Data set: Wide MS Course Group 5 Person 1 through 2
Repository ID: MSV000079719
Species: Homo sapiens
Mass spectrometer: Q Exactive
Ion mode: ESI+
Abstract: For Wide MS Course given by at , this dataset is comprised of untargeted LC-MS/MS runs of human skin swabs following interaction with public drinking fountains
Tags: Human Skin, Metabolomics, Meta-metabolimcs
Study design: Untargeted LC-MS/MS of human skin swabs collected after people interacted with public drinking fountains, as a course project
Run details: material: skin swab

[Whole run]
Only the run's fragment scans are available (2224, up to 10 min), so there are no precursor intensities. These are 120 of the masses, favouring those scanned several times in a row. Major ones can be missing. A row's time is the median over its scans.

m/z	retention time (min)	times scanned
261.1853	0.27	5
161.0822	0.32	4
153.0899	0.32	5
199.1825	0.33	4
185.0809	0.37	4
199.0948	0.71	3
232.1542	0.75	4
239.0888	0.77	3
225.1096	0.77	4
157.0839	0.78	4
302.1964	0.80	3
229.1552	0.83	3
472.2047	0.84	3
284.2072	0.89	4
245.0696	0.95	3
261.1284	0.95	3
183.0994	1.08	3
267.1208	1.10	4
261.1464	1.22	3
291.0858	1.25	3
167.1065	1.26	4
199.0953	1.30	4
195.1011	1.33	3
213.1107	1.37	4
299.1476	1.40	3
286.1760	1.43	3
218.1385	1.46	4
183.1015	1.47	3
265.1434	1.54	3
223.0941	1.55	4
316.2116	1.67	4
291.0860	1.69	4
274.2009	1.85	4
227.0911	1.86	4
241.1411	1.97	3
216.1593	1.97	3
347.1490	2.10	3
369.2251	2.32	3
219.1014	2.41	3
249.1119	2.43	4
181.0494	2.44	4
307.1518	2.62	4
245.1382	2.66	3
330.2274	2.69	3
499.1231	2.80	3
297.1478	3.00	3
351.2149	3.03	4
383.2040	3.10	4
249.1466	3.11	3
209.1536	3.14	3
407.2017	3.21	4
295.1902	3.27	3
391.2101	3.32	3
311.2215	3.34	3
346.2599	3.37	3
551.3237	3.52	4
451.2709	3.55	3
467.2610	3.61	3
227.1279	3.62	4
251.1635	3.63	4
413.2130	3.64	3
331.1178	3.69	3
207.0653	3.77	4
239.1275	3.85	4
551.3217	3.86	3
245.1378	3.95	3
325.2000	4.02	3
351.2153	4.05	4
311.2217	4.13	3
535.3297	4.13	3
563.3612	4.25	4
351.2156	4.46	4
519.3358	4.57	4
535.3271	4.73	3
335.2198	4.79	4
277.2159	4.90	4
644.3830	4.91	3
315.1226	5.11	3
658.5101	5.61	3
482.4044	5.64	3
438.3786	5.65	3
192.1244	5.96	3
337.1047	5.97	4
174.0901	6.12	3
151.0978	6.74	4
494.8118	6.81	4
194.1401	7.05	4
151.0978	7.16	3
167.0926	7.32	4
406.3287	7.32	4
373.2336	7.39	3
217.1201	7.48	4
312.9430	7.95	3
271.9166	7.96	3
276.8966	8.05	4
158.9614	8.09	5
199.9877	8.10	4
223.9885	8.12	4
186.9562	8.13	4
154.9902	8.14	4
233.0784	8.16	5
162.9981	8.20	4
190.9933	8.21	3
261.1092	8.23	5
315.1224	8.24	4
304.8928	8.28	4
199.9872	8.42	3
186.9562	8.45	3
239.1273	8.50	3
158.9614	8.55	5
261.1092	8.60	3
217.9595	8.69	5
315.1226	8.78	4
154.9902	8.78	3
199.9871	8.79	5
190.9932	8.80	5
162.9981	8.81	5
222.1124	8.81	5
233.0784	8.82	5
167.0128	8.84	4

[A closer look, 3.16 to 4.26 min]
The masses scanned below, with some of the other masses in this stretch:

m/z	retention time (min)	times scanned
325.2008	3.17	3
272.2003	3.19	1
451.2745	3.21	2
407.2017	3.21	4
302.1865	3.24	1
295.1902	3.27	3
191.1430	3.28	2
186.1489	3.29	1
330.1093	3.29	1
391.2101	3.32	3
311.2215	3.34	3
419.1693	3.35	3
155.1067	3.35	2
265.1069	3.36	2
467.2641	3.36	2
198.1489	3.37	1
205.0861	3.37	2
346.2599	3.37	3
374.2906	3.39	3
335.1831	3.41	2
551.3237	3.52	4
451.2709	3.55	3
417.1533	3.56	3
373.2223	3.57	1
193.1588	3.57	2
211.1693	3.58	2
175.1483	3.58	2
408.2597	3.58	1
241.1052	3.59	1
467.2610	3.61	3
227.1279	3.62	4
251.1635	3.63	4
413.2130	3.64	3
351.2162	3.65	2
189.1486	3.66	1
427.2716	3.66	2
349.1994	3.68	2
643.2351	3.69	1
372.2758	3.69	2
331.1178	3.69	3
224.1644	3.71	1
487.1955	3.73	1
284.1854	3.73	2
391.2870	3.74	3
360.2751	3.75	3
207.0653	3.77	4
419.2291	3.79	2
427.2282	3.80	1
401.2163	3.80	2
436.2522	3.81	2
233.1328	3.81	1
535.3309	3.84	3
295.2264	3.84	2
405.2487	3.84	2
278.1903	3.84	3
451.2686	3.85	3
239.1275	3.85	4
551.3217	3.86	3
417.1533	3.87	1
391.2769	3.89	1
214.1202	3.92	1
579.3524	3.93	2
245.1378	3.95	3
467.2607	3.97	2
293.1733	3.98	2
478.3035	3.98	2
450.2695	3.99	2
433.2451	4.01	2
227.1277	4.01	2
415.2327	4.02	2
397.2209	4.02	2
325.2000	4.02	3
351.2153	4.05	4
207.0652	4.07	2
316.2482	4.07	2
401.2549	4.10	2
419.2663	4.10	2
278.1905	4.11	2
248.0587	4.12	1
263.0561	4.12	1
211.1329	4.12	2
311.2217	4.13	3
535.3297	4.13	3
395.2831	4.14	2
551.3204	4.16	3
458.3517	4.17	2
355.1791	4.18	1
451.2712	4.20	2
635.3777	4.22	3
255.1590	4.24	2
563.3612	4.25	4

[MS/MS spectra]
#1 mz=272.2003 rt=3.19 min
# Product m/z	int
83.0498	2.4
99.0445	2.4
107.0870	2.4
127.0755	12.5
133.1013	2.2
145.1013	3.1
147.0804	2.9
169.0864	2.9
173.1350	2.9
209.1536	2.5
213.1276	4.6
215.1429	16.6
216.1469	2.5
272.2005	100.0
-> Ion formula C18H26NO+; adduct and structure open.
Fragment ions:
272.2005 precursor
215.1429 C15H19O+ (C3H7N lost)
213.1276 C15H17O+ (C3H9N lost)
147.0804 C10H11O+
145.1013 C11H13+
133.1013 C10H13+
83.0498 C5H7O+

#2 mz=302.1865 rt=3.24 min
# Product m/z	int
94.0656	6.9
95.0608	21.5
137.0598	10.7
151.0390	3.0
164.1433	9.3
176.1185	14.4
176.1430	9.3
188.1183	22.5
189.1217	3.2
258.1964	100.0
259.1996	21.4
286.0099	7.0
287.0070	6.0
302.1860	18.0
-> Formula C17H23N3O2 ([M+H]+), rings plus double bonds: 8. No structure assigned.
Fragment ions:
302.1860 precursor
258.1964 C16H24N3+ (CO2 lost)
188.1183 C11H14N3+
176.1430 C12H18N+
176.1185 C10H14N3+
164.1433 C11H18N+
137.0598 C8H9O2+
95.0608 C5H7N2+
94.0656 C6H8N+

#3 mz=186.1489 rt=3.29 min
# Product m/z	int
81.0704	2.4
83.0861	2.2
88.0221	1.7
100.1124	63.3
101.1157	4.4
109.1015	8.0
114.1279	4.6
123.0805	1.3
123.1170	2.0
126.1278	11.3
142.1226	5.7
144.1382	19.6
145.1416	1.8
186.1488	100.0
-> Ion formula C10H20NO2+; adduct and structure open.
Fragment ions:
186.1488 precursor
144.1382 C8H18NO+ (C2H2O lost)
142.1226 C8H16NO+ (C2H4O lost)
126.1278 C8H16N+ (C2H4O2 lost)
114.1279 C7H16N+ (C3H4O2 lost)
109.1015 C8H13+ (C2H7NO2 lost)
100.1124 C6H14N+ (C4H6O2 lost)

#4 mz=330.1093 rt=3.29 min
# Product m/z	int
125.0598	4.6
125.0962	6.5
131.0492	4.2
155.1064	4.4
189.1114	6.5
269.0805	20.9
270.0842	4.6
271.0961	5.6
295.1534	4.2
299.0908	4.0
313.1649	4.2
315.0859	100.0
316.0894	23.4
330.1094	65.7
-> Reads as metal adduct ion.

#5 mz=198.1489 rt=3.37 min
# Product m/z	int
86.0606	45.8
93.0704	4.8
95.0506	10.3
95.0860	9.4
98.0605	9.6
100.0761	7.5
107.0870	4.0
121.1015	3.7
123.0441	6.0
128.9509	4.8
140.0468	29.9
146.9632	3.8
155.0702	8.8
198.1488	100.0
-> Ion formula C11H20NO2+; adduct and structure open.
Fragment ions:
198.1488 precursor
100.0761 C5H10NO+ (C6H10O lost)
98.0605 C5H8NO+
95.0860 C7H11+
93.0704 C7H9+
86.0606 C4H8NO+

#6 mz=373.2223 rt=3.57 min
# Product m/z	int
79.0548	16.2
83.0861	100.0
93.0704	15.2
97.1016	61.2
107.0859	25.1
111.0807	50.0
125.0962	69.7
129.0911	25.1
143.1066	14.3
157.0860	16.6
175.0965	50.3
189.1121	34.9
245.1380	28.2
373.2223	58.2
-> Ion formula C19H33O7+; adduct and structure open. Another ion of the same compound would help confirm this.
Fragment ions:
373.2223 precursor
245.1380 C12H21O5+
189.1121 C9H17O4+
175.0965 C8H15O4+
157.0860 C8H13O3+
143.1066 C8H15O2+
129.0911 C7H13O2+
111.0807 C7H11O+
107.0859 C8H11+
97.1016 C7H13+
93.0704 C7H9+
83.0861 C6H11+
79.0548 C6H7+

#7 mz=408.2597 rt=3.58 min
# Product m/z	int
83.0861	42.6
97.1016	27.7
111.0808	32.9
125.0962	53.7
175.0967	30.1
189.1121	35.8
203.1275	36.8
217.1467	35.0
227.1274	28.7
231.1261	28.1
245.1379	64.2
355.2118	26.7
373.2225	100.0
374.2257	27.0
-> Ion formula C19H38NO8+; adduct and structure open.
Fragment ions:
373.2225 C19H33O7+ (H2O + NH3 lost)
355.2118 C19H31O6+ (2 H2O + NH3 lost)
245.1379 C12H21O5+
217.1467 C14H19NO+•
203.1275 C10H19O4+
189.1121 C9H17O4+
175.0967 C8H15O4+
111.0808 C7H11O+
97.1016 C7H13+
83.0861 C6H11+

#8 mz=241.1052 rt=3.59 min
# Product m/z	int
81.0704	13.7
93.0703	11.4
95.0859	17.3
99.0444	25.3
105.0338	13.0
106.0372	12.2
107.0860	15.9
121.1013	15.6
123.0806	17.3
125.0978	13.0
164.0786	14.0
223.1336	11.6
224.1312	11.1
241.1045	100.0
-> Low-mass fragments fit 99.0444 C5H7O2+, 95.0859 C7H11+, 81.0704 C6H9+.

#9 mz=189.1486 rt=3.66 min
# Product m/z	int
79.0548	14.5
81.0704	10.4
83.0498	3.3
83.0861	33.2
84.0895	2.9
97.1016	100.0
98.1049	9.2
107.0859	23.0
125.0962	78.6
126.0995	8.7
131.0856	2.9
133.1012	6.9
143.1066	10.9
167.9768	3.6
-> Ion C10H21O3+, likely [M+H]+ of C10H20O3; structure open. Likely class: Fatty Acyls.
Fragment ions:
143.1066 C8H15O2+ (C2H6O lost)
107.0859 C8H11+
97.1016 C7H13+ (C3H8O3 lost)
83.0861 C6H11+
81.0704 C6H9+
79.0548 C6H7+

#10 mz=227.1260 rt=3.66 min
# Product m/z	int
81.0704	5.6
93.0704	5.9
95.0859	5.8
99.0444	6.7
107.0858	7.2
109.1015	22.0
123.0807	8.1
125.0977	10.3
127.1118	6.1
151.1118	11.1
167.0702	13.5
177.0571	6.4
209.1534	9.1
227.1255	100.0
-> Ion formula probably C10H20NaO4+. The call may need more than this one scan.
Fragment ions:
227.1255 precursor
151.1118 C10H15O+
127.1118 C8H15O+
109.1015 C8H13+
107.0858 C8H11+
99.0444 C5H7O2+
95.0859 C7H11+
93.0704 C7H9+
81.0704 C6H9+

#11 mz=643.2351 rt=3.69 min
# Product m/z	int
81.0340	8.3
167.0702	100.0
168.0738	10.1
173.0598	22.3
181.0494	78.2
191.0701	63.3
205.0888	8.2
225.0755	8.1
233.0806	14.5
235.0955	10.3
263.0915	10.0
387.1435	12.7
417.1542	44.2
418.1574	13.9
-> Ion C33H39O13+, likely [M+H]+ of C33H38O13; structure open. Likely class: Furanoid lignans.
Fragment ions:
417.1542 C22H25O8+
387.1435 C21H23O7+
263.0915 C14H15O5+
233.0806 C13H13O4+
225.0755 C11H13O5+
191.0701 C11H11O3+
181.0494 C9H9O4+
173.0598 C11H9O2+
167.0702 C9H11O3+
81.0340 C5H5O+

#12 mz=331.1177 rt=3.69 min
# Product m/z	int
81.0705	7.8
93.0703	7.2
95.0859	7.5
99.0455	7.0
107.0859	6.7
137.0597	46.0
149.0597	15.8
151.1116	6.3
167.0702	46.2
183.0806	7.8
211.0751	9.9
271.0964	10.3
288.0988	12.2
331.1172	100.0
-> Ion formula C18H19O6+; adduct and structure open.
Fragment ions:
331.1172 precursor
288.0988 C16H16O5+•
271.0964 C16H15O4+ (C2H4O2 lost)
211.0751 C14H11O2+
183.0806 C13H11O+
167.0702 C9H11O3+
151.1116 C10H15O+
149.0597 C9H9O2+
137.0597 C8H9O2+
107.0859 C8H11+
95.0859 C7H11+
93.0703 C7H9+
81.0705 C6H9+

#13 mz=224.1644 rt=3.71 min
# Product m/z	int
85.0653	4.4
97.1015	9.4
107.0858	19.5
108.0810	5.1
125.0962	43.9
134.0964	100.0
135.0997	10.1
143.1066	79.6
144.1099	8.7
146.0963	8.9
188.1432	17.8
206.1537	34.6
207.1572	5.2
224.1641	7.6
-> Ion C13H22NO2+, likely [M+H]+ of C13H21NO2; structure open.
Fragment ions:
224.1641 precursor
206.1537 C13H20NO+ (H2O lost)
188.1432 C13H18N+ (2 H2O lost)
146.0963 C10H12N+
143.1066 C8H15O2+ (C5H7N lost)
134.0964 C9H12N+ (C4H10O2 lost)
108.0810 C7H10N+
107.0858 C8H11+
97.1015 C7H13+
85.0653 C5H9O+

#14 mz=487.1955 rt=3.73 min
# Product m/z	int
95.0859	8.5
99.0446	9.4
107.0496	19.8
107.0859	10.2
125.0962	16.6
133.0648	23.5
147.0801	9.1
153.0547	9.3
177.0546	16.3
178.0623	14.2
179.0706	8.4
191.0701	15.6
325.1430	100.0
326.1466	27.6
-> The ion is best explained as C26H31O9+.
Fragment ions:
325.1430 C20H21O4+
191.0701 C11H11O3+
179.0706 C10H11O3+
178.0623 C10H10O3+•
177.0546 C10H9O3+
153.0547 C8H9O3+
147.0801 C10H11O+
133.0648 C9H9O+
107.0859 C8H11+
107.0496 C7H7O+
99.0446 C5H7O2+
95.0859 C7H11+

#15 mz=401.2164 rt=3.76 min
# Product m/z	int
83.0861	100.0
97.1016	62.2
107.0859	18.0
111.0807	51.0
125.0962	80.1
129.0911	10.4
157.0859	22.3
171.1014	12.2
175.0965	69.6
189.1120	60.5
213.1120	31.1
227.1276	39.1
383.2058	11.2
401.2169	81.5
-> Ion formula probably C20H33O8+.
Fragment ions:
401.2169 precursor
383.2058 C20H31O7+ (H2O lost)
227.1276 C12H19O4+
213.1120 C11H17O4+
189.1120 C9H17O4+
175.0965 C8H15O4+
171.1014 C9H15O3+
157.0859 C8H13O3+
129.0911 C7H13O2+
111.0807 C7H11O+
107.0859 C8H11+
97.1016 C7H13+
83.0861 C6H11+

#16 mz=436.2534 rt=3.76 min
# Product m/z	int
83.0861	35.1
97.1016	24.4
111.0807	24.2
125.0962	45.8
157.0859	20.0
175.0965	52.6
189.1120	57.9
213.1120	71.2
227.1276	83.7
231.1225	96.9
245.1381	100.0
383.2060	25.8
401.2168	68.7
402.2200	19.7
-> Ion formula probably C20H38NO9+.
Fragment ions:
401.2168 C20H33O8+ (H2O + NH3 lost)
383.2060 C20H31O7+ (2 H2O + NH3 lost)
245.1381 C12H21O5+
231.1225 C11H19O5+
227.1276 C12H19O4+
213.1120 C11H17O4+
189.1120 C9H17O4+
175.0965 C8H15O4+
157.0859 C8H13O3+
111.0807 C7H11O+
97.1016 C7H13+
83.0861 C6H11+

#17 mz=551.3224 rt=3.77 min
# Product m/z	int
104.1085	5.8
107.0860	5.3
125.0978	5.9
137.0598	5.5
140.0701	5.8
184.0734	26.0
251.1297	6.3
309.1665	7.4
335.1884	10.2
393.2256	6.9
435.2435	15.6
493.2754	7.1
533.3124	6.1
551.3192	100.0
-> Neutral losses: H2O to 533.3124. Low-mass fragments fit 107.0860 C8H11+.

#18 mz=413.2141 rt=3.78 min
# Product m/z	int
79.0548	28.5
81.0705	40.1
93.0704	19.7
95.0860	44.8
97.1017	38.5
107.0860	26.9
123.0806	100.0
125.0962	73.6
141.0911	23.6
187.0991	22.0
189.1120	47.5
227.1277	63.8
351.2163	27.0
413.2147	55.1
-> Low-mass fragments fit 141.0911 C8H13O2+, 107.0860 C8H11+, 97.1017 C7H13+, 95.0860 C7H11+, 93.0704 C7H9+, 81.0705 C6H9+, 79.0548 C6H7+.

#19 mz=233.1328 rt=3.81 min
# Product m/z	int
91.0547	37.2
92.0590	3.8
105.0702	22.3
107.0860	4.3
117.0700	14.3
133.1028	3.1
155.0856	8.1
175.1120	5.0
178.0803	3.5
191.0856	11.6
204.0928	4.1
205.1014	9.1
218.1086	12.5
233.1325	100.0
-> Ion formula C18H17+; adduct and structure open.
Fragment ions:
233.1325 precursor
218.1086 C17H14+•
205.1014 C16H13+ (C2H4 lost)
204.0928 C16H12+•
191.0856 C15H11+ (C3H6 lost)
155.0856 C12H11+ (C6H6 lost)
117.0700 C9H9+
107.0860 C8H11+
105.0702 C8H9+
91.0547 C7H7+

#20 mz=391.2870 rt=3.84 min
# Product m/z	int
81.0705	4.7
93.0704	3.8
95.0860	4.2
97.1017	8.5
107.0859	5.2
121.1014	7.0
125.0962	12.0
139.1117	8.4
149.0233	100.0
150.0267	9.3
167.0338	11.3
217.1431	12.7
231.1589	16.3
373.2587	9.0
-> Low-mass fragments fit 139.1117 C9H15O+, 107.0859 C8H11+, 97.1017 C7H13+. Tentative formulas, best first: C21H43O4S+ 0.40.

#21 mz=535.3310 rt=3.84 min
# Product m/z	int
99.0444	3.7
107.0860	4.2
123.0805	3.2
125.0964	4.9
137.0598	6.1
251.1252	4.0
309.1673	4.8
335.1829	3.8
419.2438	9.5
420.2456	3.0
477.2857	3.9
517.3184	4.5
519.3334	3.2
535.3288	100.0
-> Low-mass fragments fit 107.0860 C8H11+, 99.0444 C5H7O2+.

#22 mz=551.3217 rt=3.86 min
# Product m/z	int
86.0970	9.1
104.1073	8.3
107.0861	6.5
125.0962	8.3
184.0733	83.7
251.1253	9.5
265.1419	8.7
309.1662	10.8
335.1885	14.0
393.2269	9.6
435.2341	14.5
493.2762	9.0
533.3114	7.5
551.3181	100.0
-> Low-mass fragments fit 107.0861 C8H11+, 104.1073 C5H14NO+, 86.0970 C5H12N+.

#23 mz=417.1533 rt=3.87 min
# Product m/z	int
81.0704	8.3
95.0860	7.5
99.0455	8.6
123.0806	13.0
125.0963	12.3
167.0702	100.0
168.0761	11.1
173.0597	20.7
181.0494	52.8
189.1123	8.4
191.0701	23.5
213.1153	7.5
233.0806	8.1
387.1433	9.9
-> Ion formula probably C22H25O8+. A better scan would help confirm this.
Fragment ions:
387.1433 C21H23O7+ (CH2O lost)
233.0806 C13H13O4+
191.0701 C11H11O3+
189.1123 C9H17O4+
181.0494 C9H9O4+
173.0597 C11H9O2+
167.0702 C9H11O3+
95.0860 C7H11+
81.0704 C6H9+

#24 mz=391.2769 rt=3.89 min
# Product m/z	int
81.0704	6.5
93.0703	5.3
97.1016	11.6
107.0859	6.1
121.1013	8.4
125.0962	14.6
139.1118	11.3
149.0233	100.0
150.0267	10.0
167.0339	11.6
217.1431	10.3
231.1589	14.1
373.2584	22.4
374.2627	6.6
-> Low-mass fragments fit 139.1118 C9H15O+, 107.0859 C8H11+, 97.1016 C7H13+, 93.0703 C7H9+, 81.0704 C6H9+.

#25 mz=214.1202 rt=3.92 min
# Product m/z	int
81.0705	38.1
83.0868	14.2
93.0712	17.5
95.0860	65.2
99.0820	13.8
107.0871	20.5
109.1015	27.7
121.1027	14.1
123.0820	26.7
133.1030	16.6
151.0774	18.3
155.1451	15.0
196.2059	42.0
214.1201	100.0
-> Ion formula C12H17NNaO+; adduct and structure open. Another ion of the same compound would help confirm this.

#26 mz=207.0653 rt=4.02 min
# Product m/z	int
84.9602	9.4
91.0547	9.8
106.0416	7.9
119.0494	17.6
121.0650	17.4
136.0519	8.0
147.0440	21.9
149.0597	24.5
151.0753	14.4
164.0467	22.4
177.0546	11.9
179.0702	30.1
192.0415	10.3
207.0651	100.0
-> Ion formula C11H11O4+; adduct and structure open.
Fragment ions:
207.0651 precursor
192.0415 C10H8O4+•
179.0702 C10H11O3+ (CO lost)
177.0546 C10H9O3+ (CH2O lost)
164.0467 C9H8O3+•
151.0753 C9H11O2+ (C2O2 lost)
149.0597 C9H9O2+ (C2H2O2 lost)
147.0440 C9H7O2+ (C2H4O2 lost)
136.0519 C8H8O2+•
121.0650 C8H9O+ (C3H2O3 lost)
119.0494 C8H7O+ (C3H4O3 lost)
106.0416 C7H6O+•
91.0547 C7H7+

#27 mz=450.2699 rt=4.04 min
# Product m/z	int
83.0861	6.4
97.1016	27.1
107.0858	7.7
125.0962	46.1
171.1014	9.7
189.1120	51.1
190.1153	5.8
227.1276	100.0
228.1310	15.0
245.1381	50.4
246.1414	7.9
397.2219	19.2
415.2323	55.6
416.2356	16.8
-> Ion formula probably C21H40NO9+.
Fragment ions:
415.2323 C21H35O8+ (H2O + NH3 lost)
397.2219 C21H33O7+ (2 H2O + NH3 lost)
245.1381 C12H21O5+
227.1276 C12H19O4+
189.1120 C9H17O4+
171.1014 C9H15O3+
107.0858 C8H11+
97.1016 C7H13+
83.0861 C6H11+

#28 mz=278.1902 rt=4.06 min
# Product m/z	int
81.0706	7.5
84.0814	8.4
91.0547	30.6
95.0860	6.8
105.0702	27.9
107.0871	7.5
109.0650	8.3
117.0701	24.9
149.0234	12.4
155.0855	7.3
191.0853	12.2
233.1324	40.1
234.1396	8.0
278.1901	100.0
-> Ion formula C20H24N+; adduct and structure open. Likely class: Dibenzocycloheptenes.
Fragment ions:
278.1901 precursor
234.1396 C18H18+•
233.1324 C18H17+ (C2H7N lost)
191.0853 C15H11+ (C5H13N lost)
155.0855 C12H11+
117.0701 C9H9+
105.0702 C8H9+
95.0860 C7H11+
91.0547 C7H7+
84.0814 C5H10N+
81.0706 C6H9+

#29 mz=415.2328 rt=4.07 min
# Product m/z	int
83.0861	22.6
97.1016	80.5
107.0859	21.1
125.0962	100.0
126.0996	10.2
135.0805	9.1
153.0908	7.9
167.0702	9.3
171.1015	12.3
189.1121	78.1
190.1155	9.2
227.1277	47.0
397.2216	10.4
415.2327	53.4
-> Ion formula C21H35O8+; adduct and structure open.
Fragment ions:
415.2327 precursor
397.2216 C21H33O7+ (H2O lost)
227.1277 C12H19O4+
189.1121 C9H17O4+
171.1015 C9H15O3+
167.0702 C9H11O3+
153.0908 C9H13O2+
107.0859 C8H11+
97.1016 C7H13+
83.0861 C6H11+

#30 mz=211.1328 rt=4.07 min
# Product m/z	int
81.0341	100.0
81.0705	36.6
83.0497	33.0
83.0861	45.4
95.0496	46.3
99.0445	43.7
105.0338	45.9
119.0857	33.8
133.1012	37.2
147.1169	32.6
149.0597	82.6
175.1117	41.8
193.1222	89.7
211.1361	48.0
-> Ion formula C12H19O3+; adduct and structure open.
Fragment ions:
193.1222 C12H17O2+ (H2O lost)
175.1117 C12H15O+ (2 H2O lost)
149.0597 C9H9O2+
147.1169 C11H15+ (CH2O2 + H2O lost)
133.1012 C10H13+ (C2H6O3 lost)
119.0857 C9H11+ (C3H8O3 lost)
105.0338 C7H5O+
99.0445 C5H7O2+
95.0496 C6H7O+
83.0861 C6H11+
83.0497 C5H7O+
81.0705 C6H9+
81.0341 C5H5O+

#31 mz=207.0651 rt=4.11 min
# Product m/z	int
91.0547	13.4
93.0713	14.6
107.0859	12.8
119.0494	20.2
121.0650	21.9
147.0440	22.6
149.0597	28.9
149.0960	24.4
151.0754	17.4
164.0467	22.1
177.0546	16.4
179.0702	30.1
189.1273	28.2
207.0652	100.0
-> Ion formula C11H11O4+; adduct and structure open.
Candidates for C11H12O5 [M+H-H2O]+, with the chance of each:
4-(hydroxymethyl)-5,7-dimethoxy-3H-2-benzofuran-1-one, COc1cc(OC)c2c(c1CO)COC2=O, p=0.07
COc1cc(OC)c2c(c1C)C(O)OC2=O (in silico), p=0.04
not listed, p=0.89
Fragment ions:
207.0652 precursor
179.0702 C10H11O3+ (CO lost)
177.0546 C10H9O3+ (CH2O lost)
164.0467 C9H8O3+•
151.0754 C9H11O2+ (C2O2 lost)
149.0597 C9H9O2+ (C2H2O2 lost)
147.0440 C9H7O2+ (C2H4O2 lost)
121.0650 C8H9O+ (C3H2O3 lost)
119.0494 C8H7O+ (C3H4O3 lost)
107.0859 C8H11+ (C3O4 lost)
91.0547 C7H7+

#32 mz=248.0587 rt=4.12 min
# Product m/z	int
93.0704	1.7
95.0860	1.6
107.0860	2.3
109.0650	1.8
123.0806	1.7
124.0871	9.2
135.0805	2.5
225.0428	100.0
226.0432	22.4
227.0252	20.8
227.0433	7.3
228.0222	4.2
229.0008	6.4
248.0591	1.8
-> Reads as siloxane background ion.

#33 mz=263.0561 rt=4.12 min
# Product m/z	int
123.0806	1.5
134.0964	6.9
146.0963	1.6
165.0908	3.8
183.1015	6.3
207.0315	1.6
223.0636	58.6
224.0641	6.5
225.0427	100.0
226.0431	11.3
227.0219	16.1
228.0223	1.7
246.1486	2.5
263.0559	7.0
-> Reads as siloxane background ion.

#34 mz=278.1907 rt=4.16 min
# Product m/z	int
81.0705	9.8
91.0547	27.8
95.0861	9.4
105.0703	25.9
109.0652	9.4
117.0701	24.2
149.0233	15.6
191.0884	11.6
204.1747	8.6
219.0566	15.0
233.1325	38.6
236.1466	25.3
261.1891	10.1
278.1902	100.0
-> Ion formula C20H24N+; adduct and structure open. Likely class: Dibenzocycloheptenes.
Fragment ions:
278.1902 precursor
233.1325 C18H17+ (C2H7N lost)
117.0701 C9H9+
105.0703 C8H9+
95.0861 C7H11+
91.0547 C7H7+
81.0705 C6H9+

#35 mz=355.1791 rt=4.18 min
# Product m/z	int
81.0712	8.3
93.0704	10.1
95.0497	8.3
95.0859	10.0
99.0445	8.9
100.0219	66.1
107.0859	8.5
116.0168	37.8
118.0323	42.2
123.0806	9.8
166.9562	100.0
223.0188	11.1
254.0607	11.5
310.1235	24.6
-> Low-mass fragments fit 107.0859 C8H11+, 99.0445 C5H7O2+, 95.0859 C7H11+, 95.0497 C6H7O+, 93.0704 C7H9+.

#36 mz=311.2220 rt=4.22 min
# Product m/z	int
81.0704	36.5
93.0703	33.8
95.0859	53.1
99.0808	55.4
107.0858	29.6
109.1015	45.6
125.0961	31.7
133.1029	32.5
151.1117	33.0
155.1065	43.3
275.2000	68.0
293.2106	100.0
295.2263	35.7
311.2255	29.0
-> Ion formula C18H31O4+; adduct and structure open.
Fragment ions:
311.2255 precursor
293.2106 C18H29O3+ (H2O lost)
275.2000 C18H27O2+ (2 H2O lost)
155.1065 C9H15O2+
151.1117 C10H15O+
109.1015 C8H13+
107.0858 C8H11+
99.0808 C6H11O+
95.0859 C7H11+
93.0703 C7H9+
81.0704 C6H9+

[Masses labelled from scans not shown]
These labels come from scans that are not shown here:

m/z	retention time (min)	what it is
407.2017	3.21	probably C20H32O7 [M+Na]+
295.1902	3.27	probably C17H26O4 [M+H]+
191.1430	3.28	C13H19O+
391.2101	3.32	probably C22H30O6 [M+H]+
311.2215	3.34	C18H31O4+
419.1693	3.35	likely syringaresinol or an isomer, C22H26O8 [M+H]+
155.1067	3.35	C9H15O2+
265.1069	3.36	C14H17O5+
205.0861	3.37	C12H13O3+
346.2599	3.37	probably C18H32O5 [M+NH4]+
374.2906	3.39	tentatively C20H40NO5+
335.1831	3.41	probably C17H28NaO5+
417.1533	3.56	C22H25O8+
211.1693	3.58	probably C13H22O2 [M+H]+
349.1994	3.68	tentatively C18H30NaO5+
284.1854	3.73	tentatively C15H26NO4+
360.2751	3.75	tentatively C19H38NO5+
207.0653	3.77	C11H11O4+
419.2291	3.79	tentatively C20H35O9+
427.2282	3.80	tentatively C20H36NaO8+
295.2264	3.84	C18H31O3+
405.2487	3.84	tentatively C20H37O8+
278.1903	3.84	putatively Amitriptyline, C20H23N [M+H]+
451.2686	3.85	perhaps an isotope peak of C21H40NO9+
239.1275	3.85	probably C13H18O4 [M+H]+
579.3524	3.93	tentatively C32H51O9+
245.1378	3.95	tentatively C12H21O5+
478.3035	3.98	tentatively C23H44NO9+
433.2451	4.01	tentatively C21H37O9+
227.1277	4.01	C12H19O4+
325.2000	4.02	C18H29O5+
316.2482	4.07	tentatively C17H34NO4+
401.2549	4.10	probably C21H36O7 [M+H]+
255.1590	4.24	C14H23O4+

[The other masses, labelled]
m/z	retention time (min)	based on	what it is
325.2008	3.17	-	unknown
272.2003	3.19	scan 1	C18H26NO+
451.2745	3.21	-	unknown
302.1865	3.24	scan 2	probably C17H23N3O2 [M+H]+
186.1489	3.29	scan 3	C10H20NO2+
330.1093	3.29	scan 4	probably a metal adduct ion
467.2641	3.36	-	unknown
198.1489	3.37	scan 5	C11H20NO2+
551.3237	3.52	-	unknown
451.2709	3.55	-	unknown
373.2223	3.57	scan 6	probably C19H33O7+
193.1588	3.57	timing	probably [M+H-H2O]+ of the molecule that gives 211.1693 (C13H22O2)
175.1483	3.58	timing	probably [M+H-2H2O]+ of the molecule that gives 211.1693 (C13H22O2)
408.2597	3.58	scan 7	C19H38NO8+
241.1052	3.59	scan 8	unknown
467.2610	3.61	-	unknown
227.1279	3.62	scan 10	tentatively C10H20NaO4+
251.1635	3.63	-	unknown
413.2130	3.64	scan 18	unknown
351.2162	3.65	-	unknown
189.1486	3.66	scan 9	probably C10H20O3 [M+H]+
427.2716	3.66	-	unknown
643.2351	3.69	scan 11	probably C33H38O13 [M+H]+
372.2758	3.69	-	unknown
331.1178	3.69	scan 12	C18H19O6+
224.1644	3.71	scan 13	probably C13H21NO2 [M+H]+
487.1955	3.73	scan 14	C26H31O9+
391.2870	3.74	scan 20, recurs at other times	unknown (perhaps background, or a peak's tail)
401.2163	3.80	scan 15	tentatively C20H33O8+
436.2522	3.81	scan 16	tentatively C20H38NO9+
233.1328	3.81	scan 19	C18H17+
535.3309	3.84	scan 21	unknown
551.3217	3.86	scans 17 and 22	unknown
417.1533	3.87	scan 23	tentatively C22H25O8+
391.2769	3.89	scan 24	unknown
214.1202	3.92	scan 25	probably C12H17NNaO+
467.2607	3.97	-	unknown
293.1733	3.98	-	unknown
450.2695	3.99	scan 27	tentatively C21H40NO9+
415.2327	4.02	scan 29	C21H35O8+
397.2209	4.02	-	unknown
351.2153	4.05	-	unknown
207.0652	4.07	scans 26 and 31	C11H11O4+
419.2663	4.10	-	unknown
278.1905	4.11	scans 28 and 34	C20H24N+
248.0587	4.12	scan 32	probably a siloxane background ion
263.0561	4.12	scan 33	probably a siloxane background ion
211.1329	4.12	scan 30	C12H19O3+
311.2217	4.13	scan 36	C18H31O4+
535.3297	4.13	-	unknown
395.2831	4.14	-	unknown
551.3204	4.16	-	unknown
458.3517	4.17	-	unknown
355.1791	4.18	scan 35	unknown
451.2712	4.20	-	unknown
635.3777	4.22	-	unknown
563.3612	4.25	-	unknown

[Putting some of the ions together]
- At 3.58 min, 3 masses probably come from one molecule, C13H22O2: 211.1693 [M+H]+, 193.1588 [M+H-H2O]+ and 175.1483 [M+H-2H2O]+.